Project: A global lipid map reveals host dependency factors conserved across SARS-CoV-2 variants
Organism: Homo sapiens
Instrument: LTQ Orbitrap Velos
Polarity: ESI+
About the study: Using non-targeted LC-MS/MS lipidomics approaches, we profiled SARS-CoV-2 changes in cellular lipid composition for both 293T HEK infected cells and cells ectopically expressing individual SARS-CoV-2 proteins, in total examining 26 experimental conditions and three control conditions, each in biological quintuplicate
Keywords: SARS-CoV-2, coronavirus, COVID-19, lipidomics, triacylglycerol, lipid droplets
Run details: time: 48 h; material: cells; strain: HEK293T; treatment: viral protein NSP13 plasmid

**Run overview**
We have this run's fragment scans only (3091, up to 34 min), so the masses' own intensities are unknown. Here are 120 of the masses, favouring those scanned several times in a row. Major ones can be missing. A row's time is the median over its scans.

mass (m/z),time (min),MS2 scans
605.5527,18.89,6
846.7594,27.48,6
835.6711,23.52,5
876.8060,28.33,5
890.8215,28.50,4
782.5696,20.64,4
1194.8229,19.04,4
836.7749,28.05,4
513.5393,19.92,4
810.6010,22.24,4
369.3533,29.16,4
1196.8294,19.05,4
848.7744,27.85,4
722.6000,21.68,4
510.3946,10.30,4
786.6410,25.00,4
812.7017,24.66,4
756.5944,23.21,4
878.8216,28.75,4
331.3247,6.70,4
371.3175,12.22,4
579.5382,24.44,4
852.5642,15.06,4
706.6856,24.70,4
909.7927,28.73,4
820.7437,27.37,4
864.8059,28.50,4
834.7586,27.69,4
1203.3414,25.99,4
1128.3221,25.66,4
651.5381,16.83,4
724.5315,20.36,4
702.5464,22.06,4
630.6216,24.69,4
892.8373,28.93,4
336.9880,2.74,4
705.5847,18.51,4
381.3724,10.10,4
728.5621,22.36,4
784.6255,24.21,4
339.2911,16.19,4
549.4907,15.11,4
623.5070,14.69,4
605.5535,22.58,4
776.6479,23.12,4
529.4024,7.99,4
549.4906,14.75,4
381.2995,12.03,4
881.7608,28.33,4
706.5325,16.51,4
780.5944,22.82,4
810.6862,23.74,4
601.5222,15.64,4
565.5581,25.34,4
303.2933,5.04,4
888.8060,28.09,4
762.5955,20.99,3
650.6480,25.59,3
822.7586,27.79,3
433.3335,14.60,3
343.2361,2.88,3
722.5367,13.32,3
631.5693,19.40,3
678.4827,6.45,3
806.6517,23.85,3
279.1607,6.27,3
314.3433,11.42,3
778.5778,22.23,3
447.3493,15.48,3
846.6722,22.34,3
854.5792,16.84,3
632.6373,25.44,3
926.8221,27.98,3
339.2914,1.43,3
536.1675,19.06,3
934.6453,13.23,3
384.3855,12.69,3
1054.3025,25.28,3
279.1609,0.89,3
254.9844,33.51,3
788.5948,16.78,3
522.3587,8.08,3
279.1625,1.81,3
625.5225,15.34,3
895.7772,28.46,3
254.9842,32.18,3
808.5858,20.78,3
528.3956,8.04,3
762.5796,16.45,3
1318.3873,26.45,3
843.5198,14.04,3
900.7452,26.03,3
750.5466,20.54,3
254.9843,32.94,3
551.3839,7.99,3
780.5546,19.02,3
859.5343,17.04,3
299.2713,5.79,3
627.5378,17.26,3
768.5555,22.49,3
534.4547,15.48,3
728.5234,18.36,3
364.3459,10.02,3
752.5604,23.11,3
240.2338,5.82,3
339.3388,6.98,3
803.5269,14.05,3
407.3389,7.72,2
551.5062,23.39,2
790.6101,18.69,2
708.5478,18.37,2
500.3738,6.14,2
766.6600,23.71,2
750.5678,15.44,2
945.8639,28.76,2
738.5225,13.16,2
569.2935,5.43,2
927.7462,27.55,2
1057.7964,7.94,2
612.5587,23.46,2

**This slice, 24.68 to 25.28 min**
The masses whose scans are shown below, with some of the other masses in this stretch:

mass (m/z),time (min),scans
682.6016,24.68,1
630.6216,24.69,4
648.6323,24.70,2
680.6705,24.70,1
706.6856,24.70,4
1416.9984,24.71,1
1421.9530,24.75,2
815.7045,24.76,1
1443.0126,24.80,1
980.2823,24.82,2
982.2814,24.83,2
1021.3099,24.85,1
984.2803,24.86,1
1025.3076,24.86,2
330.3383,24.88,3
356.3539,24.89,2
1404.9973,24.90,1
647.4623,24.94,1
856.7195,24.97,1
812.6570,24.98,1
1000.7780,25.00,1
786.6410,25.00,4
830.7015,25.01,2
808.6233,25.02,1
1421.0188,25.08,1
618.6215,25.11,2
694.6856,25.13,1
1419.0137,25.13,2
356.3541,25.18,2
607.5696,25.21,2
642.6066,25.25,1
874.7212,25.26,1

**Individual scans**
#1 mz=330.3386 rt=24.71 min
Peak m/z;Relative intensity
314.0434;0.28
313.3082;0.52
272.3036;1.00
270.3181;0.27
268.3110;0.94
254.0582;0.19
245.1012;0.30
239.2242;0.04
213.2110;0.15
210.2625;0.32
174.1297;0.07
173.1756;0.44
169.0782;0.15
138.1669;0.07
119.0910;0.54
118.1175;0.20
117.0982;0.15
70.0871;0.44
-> Ion formula probably C20H44NO2+. Some main peaks are unassigned, so the spectrum may be mixed.

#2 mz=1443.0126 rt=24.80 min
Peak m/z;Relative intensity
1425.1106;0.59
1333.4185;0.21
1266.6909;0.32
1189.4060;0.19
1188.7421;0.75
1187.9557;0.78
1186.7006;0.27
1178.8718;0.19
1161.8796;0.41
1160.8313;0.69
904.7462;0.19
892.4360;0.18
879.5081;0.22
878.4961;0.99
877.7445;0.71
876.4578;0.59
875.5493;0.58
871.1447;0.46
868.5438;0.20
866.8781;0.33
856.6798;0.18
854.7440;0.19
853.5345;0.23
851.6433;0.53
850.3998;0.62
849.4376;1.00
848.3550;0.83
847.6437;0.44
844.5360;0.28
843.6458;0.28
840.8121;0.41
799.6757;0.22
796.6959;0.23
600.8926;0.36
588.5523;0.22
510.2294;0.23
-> Ion formula probably C79H146NO17P2+. Some main peaks are unassigned, so the spectrum may be mixed.

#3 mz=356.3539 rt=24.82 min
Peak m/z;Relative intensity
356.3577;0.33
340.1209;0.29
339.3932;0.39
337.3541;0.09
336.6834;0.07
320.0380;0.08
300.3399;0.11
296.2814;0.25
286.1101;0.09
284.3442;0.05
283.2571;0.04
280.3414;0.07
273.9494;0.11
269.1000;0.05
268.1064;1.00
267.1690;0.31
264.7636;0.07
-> Ion formula probably C22H46NO2+. Some main peaks are unassigned, so the spectrum may be mixed.

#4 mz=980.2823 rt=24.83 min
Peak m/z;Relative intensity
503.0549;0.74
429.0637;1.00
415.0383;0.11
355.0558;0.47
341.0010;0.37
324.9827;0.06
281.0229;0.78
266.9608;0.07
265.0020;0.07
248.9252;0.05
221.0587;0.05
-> Reads as siloxane background ion. This scan alone may not settle the call.

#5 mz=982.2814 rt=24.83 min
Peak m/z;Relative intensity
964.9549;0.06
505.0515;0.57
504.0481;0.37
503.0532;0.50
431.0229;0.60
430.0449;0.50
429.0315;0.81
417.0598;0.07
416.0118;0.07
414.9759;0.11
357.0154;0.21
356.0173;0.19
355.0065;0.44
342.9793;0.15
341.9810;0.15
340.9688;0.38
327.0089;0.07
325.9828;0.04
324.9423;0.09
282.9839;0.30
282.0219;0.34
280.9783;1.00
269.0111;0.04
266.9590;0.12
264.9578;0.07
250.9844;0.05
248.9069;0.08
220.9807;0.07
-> Reads as siloxane background ion. This scan alone may not settle the call.

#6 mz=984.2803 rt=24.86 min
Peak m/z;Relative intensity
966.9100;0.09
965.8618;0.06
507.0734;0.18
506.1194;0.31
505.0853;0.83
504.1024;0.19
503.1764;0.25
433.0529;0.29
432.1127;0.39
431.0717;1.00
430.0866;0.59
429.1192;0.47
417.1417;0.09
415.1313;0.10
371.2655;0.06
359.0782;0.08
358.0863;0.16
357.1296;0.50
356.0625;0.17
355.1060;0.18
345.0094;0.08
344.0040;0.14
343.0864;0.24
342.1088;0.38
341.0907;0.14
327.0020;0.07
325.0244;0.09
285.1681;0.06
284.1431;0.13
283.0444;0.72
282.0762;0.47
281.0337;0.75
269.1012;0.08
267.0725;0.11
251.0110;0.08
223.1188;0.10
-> Reads as siloxane background ion. This scan alone may not settle the call.

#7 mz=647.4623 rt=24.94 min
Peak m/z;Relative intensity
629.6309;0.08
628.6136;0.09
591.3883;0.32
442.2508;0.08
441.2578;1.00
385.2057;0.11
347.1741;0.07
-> Ion C42H64O3P+, likely [M+H]+ of C42H63O3P; structure open. Class: Benzene and substituted derivatives. This scan alone may not settle the call.
Chance of each structure for C42H63O3P [M+H]+:
Irgafos 168, CC(C)(C)c1ccc(OP(Oc2ccc(C(C)(C)C)cc2C(C)(C)C)Oc2ccc(C(C)(C)C)cc2C(C)(C)C)c(C(C)(C)C)c1 0.38
tris(3,5-ditert-butylphenyl) phosphite, CC(C)(C)c1cc(OP(Oc2cc(C(C)(C)C)cc(C(C)(C)C)c2)Oc2cc(C(C)(C)C)cc(C(C)(C)C)c2)cc(C(C)(C)C)c1 0.03
other 0.59
Peaks:
441.2578 C27H38O3P+

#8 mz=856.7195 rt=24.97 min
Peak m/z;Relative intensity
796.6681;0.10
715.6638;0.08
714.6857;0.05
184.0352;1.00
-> Ion formula probably C50H99NO7P+. This scan alone may not settle the call.

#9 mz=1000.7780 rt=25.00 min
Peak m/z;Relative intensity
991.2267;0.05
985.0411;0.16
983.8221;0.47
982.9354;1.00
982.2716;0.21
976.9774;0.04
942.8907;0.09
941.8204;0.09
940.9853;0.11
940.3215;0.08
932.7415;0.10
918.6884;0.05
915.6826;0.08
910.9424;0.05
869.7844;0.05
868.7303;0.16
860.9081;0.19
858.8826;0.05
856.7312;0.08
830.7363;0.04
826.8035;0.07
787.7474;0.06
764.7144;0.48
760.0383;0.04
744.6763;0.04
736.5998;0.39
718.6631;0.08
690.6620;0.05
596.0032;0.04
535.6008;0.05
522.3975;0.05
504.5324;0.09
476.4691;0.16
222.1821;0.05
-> Ion formula probably C60H107NO8P+. This scan alone may not settle the call.

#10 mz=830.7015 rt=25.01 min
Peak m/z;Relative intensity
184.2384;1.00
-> Ion formula probably C48H97NO7P+. This scan alone may not settle the call. Some main peaks are unassigned, so the spectrum may be mixed.

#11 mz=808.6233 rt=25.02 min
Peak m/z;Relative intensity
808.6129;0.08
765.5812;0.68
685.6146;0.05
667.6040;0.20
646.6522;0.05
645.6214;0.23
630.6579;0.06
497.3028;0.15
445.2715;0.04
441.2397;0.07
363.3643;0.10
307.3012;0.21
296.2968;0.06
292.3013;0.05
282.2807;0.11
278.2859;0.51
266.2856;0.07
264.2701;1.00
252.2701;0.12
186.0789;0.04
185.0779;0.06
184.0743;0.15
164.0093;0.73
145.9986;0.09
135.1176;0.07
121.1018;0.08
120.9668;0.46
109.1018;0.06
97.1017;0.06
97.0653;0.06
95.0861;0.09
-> The ion is C45H88NNaO7P+. Class: Glycerophospholipids. This ion alone may not settle the call.
Peaks:
95.0861 C7H11+
97.0653 C6H9O+
97.1017 C7H13+
109.1018 C8H13+
121.1018 C9H13+
135.1176 C10H15+
145.9986 C2H6NNaO3P+
164.0093 C2H8NNaO4P+
252.2701 C17H34N+
264.2701 C18H34N+
266.2856 C18H36N+
278.2859 C19H36N+
282.2807 C18H36NO+
292.3013 C20H38N+
296.2968 C19H38NO+
307.3012 C21H39O+
363.3643 C25H47O+
441.2397 C21H39NaO6P+
445.2715 C21H43NaO6P+
497.3028 C25H47NaO6P+
667.6040 C43H80NaO3+
685.6146 C43H82NaO4+
765.5812 C43H83NaO7P+ loss of C2H5N

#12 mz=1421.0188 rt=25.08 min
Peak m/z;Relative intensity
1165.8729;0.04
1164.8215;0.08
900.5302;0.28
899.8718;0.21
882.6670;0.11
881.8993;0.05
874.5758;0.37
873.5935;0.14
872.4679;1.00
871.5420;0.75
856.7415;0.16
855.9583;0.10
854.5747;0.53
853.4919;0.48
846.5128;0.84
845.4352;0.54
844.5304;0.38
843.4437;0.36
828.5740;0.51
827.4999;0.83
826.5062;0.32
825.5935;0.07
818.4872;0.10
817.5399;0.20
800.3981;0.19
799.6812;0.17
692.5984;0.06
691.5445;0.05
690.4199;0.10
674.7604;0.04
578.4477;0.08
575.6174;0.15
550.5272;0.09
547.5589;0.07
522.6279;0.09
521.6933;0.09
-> Ion formula probably C77H146NO17P2+. What was isolated is the M+2 isotope of that ion.

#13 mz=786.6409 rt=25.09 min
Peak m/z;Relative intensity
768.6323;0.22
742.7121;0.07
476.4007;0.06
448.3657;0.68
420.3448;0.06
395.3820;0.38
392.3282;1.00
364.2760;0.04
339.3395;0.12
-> The ion is C45H89NO7P+. This scan alone may not settle the call.

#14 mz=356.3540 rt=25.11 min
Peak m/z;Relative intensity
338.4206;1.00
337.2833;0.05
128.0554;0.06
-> Ion formula probably C22H46NO2+. Some main peaks are unassigned, so the spectrum may be mixed.

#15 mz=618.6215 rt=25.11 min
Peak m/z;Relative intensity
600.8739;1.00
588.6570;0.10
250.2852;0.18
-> Reads as inorganic or metal-containing ion.

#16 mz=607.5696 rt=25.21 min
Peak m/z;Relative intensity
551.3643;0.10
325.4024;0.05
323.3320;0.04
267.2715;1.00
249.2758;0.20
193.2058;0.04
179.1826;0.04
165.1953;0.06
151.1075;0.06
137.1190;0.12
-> The ion is C39H75O4+. This scan alone may not settle the call. Some main peaks are unassigned, so the spectrum may be mixed.

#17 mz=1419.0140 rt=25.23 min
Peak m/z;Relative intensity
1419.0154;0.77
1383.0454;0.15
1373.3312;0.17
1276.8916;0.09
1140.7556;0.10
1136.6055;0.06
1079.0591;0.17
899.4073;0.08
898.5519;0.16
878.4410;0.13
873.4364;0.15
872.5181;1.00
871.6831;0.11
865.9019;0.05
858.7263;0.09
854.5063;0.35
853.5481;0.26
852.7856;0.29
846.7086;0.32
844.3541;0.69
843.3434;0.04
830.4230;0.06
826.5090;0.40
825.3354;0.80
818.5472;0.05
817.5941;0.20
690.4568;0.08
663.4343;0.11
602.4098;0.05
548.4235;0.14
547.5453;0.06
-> Ion formula probably C77H146NO17P2+. Some main peaks are unassigned, so the spectrum may be mixed.

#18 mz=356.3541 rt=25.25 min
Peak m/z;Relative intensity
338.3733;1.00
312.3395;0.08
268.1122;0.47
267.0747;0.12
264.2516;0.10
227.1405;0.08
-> Ion formula probably C22H46NO2+. Some main peaks are unassigned, so the spectrum may be mixed.

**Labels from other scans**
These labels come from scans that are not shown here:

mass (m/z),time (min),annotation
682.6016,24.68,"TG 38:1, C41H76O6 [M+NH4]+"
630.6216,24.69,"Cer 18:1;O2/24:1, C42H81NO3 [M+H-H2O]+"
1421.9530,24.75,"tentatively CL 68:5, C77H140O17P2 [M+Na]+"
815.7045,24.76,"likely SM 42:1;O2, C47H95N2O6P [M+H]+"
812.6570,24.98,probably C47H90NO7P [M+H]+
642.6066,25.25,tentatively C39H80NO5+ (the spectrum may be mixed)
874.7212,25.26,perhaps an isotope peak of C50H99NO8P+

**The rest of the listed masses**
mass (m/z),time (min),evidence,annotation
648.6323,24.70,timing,probably [M+H]+ of the molecule that gives 630.6216 (Cer 18:1;O2/24:1)
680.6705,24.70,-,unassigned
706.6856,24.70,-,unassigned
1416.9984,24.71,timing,probably [M+NH4]+ of the molecule that gives 1421.9530 (tentatively CL 68:5)
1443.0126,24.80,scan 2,tentatively C79H146NO17P2+ (the spectrum may be mixed)
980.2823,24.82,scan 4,probably a siloxane background ion
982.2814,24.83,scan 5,probably a siloxane background ion
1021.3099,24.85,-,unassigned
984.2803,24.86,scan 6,probably a siloxane background ion
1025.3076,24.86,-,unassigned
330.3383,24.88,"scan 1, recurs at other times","tentatively C20H44NO2+ (the spectrum may be mixed) (perhaps background, or a peak's tail)"
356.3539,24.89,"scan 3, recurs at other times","tentatively C22H46NO2+ (the spectrum may be mixed) (perhaps background, or a peak's tail)"
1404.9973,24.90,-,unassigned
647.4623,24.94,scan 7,probably C42H63O3P [M+H]+
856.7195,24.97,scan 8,tentatively C50H99NO7P+
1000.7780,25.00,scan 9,tentatively C60H107NO8P+
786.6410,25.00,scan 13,probably C45H89NO7P+
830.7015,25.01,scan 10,tentatively C48H97NO7P+ (the spectrum may be mixed)
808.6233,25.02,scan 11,probably C45H88NNaO7P+
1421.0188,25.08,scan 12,perhaps an isotope peak of C77H146NO17P2+
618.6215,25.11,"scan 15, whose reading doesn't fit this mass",unassigned
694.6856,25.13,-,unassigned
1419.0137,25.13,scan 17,tentatively C77H146NO17P2+ (the spectrum may be mixed)
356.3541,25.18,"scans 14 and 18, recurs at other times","tentatively C22H46NO2+ (the spectrum may be mixed) (perhaps background, or a peak's tail)"
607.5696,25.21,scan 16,probably C39H75O4+ (the spectrum may be mixed)

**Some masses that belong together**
- At 24.69 min, 2 masses probably come from one molecule, Cer 18:1;O2/24:1 (C42H81NO3): 630.6216 [M+H-H2O]+ and 648.6323 [M+H]+.
- At 24.75 min, 2 masses probably come from one molecule, tentatively CL 68:5 (C77H140O17P2): 1421.9530 [M+Na]+ and 1416.9984 [M+NH4]+.